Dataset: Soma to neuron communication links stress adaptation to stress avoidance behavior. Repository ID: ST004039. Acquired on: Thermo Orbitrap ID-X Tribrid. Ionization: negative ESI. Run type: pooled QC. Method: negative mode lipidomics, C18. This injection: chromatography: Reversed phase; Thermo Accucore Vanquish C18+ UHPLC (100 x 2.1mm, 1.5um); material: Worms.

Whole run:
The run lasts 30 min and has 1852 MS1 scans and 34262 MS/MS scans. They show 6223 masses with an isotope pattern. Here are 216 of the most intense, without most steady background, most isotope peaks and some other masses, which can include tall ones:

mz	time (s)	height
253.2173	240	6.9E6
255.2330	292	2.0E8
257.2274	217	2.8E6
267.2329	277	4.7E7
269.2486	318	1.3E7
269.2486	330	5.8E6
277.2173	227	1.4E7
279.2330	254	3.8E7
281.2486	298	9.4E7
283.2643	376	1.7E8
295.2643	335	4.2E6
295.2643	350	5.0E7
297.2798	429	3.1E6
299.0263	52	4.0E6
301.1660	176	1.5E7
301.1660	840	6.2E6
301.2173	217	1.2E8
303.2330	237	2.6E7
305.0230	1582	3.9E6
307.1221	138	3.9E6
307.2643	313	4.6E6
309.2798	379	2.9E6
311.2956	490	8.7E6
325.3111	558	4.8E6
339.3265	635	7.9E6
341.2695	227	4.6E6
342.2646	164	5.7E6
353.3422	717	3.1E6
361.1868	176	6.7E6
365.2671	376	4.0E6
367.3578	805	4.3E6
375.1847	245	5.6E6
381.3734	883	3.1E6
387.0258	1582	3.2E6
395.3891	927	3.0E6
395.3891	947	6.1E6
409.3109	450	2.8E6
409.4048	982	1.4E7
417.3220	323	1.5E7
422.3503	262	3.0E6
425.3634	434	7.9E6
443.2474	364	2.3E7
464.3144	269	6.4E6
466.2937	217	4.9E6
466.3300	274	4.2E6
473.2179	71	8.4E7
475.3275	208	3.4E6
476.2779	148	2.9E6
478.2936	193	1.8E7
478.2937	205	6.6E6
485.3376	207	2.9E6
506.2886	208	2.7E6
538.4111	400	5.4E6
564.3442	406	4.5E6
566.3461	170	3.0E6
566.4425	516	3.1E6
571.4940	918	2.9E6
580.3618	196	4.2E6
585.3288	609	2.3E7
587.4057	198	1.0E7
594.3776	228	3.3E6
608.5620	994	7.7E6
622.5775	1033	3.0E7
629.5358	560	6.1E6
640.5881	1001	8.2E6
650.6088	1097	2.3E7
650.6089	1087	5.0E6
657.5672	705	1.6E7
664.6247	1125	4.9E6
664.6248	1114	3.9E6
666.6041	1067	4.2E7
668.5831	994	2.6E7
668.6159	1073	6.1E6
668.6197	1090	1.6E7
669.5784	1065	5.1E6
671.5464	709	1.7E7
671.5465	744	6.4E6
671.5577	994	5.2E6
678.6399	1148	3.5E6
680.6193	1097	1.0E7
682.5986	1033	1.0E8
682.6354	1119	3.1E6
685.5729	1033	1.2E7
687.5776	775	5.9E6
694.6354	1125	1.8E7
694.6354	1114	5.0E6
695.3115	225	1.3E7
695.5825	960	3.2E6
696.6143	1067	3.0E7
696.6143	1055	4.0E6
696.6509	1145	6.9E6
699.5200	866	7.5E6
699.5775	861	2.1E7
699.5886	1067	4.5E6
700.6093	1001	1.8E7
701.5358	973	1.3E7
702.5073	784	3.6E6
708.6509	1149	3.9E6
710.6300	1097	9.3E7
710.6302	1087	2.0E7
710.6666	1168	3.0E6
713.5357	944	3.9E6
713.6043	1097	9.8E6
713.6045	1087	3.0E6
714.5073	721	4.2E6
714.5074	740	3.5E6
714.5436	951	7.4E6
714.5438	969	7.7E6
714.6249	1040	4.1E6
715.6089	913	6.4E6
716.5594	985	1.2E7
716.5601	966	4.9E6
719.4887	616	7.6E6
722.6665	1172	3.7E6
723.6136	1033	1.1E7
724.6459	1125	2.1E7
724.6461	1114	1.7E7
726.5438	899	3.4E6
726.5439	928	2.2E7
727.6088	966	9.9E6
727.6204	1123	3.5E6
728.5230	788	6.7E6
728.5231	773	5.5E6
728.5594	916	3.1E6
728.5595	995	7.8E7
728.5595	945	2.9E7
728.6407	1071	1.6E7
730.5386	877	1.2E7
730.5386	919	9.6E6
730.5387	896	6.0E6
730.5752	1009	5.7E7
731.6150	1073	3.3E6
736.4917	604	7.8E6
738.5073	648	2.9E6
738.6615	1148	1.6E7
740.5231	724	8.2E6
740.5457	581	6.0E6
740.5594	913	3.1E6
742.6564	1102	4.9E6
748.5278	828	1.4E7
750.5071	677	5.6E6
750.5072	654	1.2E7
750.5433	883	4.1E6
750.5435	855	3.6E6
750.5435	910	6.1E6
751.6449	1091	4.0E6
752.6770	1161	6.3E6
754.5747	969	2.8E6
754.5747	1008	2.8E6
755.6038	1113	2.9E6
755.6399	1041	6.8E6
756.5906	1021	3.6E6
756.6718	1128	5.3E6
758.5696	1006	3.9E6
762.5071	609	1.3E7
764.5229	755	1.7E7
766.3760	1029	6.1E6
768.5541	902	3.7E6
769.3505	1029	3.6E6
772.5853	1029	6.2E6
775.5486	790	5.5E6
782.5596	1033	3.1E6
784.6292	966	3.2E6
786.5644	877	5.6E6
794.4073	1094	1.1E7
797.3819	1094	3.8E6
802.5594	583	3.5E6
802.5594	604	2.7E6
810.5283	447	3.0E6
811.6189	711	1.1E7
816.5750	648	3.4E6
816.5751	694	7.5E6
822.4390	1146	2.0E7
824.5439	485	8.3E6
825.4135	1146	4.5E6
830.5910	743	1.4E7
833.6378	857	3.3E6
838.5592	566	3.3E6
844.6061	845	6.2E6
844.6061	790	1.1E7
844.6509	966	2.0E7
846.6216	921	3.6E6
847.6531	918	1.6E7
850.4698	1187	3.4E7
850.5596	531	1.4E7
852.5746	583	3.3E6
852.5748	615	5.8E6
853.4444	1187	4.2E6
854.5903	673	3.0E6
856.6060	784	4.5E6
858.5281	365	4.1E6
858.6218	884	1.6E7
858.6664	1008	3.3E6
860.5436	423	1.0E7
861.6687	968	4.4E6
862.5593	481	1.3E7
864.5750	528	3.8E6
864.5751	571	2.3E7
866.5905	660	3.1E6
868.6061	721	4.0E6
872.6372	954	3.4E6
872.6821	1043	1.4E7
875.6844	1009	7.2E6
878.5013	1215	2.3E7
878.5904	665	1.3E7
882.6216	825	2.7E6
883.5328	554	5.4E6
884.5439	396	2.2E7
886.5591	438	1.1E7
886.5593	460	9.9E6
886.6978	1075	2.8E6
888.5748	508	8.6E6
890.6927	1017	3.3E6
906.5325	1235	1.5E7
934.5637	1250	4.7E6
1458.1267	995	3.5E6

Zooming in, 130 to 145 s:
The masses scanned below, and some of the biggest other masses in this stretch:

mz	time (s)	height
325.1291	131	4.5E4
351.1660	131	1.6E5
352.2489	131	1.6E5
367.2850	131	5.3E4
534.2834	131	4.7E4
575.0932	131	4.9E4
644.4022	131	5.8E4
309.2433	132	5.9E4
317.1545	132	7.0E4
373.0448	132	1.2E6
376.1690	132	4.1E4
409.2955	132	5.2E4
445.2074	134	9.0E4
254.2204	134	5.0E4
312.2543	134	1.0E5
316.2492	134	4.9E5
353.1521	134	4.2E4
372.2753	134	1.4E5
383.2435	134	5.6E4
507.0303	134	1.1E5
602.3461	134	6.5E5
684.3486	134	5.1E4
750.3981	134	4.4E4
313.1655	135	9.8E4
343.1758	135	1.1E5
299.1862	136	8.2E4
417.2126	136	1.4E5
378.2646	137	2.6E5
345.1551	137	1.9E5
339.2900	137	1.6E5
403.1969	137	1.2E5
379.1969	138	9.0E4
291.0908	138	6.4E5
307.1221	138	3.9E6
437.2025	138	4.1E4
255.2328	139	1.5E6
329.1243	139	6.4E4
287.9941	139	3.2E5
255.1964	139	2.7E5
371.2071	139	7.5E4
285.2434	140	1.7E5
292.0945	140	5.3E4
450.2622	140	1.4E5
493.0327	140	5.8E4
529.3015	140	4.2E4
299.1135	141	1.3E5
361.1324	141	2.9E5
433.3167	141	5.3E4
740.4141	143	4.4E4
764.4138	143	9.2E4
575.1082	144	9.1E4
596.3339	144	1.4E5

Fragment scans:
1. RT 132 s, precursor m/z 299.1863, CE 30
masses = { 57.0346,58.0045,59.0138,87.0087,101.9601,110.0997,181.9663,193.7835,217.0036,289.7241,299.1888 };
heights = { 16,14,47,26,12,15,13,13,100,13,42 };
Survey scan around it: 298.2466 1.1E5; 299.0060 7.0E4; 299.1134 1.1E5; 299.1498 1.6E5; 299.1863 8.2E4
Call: Ion formula probably C16H27O5-. This scan alone may not settle the call. The spectrum may be mixed.

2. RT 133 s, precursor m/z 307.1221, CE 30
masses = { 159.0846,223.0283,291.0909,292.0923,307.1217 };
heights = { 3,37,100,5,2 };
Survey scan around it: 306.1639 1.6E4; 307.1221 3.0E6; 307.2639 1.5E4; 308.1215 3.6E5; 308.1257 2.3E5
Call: Candidate ion formulas, none certain: C13H23O6S-, score 0.75. If right, neutral C13H24O6S, [M-H]-. Assuming C13H23O6S-: fragment formulas: 291.0909 C12H19O6S-, 223.0283 C7H11O6S-.

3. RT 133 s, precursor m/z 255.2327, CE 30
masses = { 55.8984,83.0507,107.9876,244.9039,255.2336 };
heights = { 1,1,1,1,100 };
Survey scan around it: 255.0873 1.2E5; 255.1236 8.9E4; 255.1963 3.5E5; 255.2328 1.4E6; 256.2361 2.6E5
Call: Ion C16H31O2-, likely [M-H]- of C16H32O2; structure open.

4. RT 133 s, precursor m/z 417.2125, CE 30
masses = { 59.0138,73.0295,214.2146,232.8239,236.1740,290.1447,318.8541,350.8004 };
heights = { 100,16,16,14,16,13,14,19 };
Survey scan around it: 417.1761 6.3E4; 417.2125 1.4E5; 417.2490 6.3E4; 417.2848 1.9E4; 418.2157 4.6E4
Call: Composition C20H33O9-; not identified further. This scan alone may not settle the call. The spectrum may be mixed.
Assigned peaks: 73.0295 C3H5O2- | 59.0138 C2H3O2-

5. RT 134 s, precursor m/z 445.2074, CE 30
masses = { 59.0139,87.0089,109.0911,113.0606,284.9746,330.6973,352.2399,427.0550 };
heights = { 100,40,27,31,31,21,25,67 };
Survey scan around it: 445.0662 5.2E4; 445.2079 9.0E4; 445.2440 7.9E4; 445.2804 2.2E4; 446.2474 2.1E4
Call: Ion formula probably C21H33O10-. This scan alone may not settle the call. The spectrum may be mixed.
Assigned peaks: 113.0606 C6H9O2- | 87.0089 C3H3O3- | 59.0139 C2H3O2-

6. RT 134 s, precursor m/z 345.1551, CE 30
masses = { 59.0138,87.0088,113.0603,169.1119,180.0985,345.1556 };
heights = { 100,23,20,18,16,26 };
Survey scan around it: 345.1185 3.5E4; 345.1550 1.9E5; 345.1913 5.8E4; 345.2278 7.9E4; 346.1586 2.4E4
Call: Ion formula probably C16H25O8-.
Assigned peaks: 345.1556 C16H25O8- (precursor) | 113.0603 C6H9O2- | 87.0088 C3H3O3- | 59.0138 C2H3O2-

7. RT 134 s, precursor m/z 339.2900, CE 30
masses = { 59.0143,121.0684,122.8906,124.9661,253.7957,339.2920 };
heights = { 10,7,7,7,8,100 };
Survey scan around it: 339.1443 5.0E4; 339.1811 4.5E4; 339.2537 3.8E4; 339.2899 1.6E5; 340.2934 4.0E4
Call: Ion formula probably C21H39O3-.

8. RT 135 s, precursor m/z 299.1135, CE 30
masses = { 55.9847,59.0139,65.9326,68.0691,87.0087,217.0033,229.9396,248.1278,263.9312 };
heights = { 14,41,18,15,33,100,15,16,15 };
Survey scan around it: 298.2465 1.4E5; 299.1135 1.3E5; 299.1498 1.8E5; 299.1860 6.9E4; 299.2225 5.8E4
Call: Ion formula probably C14H19O7-. This ion alone may not settle the call. The spectrum may be mixed.

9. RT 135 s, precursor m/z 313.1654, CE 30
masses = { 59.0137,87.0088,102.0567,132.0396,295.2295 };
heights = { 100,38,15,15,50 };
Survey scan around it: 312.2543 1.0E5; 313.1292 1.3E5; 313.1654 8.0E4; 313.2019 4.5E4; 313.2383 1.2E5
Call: Ion formula probably C16H25O6-. The spectrum may be mixed.
Assigned peaks: 87.0088 C3H3O3- | 59.0137 C2H3O2-

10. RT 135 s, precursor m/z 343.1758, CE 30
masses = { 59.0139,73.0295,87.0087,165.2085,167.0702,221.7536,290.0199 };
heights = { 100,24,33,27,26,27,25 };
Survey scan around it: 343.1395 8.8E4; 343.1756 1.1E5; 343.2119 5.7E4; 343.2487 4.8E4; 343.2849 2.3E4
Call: Ion formula probably C17H27O7-. The spectrum may be mixed.
Assigned peaks: 87.0087 C3H3O3- | 73.0295 C3H5O2- | 59.0139 C2H3O2-

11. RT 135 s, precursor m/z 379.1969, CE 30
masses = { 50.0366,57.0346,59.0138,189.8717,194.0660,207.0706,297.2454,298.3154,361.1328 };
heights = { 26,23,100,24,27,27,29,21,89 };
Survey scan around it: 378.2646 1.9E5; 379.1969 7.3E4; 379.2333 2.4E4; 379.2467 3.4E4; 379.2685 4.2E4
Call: Ion formula probably C17H31O9-. This ion alone may not settle the call. Some main peaks are unassigned, so the spectrum may be mixed. The spectrum may be mixed.

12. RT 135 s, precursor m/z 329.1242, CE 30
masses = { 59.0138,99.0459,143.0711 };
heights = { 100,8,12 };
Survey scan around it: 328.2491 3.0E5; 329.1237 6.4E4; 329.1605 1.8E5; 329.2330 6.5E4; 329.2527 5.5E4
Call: Ion formula probably C15H21O8-. The spectrum may be mixed.
Assigned peaks: 143.0711 C7H11O3- | 99.0459 C5H7O2- | 59.0138 C2H3O2-

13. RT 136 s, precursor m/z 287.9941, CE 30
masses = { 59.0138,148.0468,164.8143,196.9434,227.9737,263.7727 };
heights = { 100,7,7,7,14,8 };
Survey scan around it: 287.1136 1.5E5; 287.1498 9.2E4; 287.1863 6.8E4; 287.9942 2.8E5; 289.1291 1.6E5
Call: Mass differences fit C2H4O2 to 227.9737. Candidate ion formulas, none certain: C8H8N3O5P2-, score 0.63. If right, neutral C8H9N3O5P2, [M-H]-. Assuming C8H8N3O5P2-: assigned product ions: 227.9737 C6H4N3O3P2-, 59.0138 C2H3O2-.

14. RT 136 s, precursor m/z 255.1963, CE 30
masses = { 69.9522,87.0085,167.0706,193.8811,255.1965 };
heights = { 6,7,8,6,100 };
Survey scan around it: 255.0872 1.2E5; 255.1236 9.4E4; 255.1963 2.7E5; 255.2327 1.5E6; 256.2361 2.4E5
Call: Ion formula probably C15H27O3-. The spectrum may be mixed.

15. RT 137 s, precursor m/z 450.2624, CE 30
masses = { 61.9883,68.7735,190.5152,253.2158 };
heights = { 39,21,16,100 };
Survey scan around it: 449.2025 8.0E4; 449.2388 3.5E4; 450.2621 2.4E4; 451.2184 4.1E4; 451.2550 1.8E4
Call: Ion formula probably C21H41NO7P-. This scan alone may not settle the call.

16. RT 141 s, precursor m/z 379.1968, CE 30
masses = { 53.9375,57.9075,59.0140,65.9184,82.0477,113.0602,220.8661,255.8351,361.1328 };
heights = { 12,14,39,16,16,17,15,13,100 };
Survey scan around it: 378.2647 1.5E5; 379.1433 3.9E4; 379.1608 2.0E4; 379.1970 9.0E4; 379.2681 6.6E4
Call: Ion formula probably C17H31O9-. Some main peaks are unassigned, so the spectrum may be mixed. The spectrum may be mixed.

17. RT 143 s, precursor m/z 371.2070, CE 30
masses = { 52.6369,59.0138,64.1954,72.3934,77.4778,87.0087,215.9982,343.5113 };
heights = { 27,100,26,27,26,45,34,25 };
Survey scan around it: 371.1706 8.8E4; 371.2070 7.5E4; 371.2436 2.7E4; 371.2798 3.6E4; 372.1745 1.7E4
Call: Composition C19H31O7-; not identified further. Some main peaks are unassigned, so the spectrum may be mixed. The spectrum may be mixed.

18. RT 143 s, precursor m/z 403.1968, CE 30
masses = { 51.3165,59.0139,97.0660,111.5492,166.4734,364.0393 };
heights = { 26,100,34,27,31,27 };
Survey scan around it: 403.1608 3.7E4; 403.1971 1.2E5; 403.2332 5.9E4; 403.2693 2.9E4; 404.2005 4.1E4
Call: Ion formula probably C19H31O9-. The spectrum may be mixed.
Assigned peaks: 97.0660 C6H9O- | 59.0139 C2H3O2-

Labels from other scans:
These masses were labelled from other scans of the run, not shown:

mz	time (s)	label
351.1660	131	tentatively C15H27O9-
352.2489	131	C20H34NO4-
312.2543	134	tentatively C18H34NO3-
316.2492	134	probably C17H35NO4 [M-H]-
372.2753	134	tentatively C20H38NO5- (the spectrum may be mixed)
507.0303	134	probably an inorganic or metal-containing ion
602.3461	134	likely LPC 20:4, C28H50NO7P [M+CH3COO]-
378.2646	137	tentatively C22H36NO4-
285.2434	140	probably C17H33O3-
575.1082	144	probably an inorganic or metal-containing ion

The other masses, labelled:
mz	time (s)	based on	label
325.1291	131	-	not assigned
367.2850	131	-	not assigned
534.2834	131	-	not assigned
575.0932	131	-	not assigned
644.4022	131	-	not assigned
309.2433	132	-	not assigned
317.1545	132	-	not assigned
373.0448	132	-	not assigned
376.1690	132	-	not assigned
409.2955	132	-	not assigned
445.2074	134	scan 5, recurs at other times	tentatively C21H33O10- (the spectrum may be mixed) (perhaps background, or a peak's tail)
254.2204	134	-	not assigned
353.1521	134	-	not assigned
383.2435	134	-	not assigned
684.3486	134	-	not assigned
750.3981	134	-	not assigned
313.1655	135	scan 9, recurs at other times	tentatively C16H25O6- (the spectrum may be mixed) (perhaps background, or a peak's tail)
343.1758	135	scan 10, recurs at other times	tentatively C17H27O7- (the spectrum may be mixed) (perhaps background, or a peak's tail)
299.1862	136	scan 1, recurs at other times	tentatively C16H27O5- (the spectrum may be mixed) (perhaps background, or a peak's tail)
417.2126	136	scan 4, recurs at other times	probably C20H33O9- (the spectrum may be mixed) (perhaps background, or a peak's tail)
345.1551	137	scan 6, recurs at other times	tentatively C16H25O8- (perhaps background, or a peak's tail)
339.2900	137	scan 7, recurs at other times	tentatively C21H39O3- (perhaps background, or a peak's tail)
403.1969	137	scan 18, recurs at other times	tentatively C19H31O9- (the spectrum may be mixed) (perhaps background, or a peak's tail)
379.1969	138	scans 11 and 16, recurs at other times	tentatively C17H31O9- (the spectrum may be mixed) (perhaps background, or a peak's tail)
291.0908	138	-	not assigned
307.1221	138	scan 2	not assigned
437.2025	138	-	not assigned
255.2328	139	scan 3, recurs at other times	probably C16H32O2 [M-H]- (perhaps background, or a peak's tail)
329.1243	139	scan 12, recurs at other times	tentatively C15H21O8- (the spectrum may be mixed) (perhaps background, or a peak's tail)
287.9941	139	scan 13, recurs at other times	not assigned (perhaps background, or a peak's tail)
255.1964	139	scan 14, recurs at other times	tentatively C15H27O3- (the spectrum may be mixed) (perhaps background, or a peak's tail)
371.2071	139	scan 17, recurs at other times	probably C19H31O7- (the spectrum may be mixed) (perhaps background, or a peak's tail)
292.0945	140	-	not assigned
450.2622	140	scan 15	tentatively C21H41NO7P-
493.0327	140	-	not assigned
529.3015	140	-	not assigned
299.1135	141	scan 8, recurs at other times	tentatively C14H19O7- (the spectrum may be mixed) (perhaps background, or a peak's tail)
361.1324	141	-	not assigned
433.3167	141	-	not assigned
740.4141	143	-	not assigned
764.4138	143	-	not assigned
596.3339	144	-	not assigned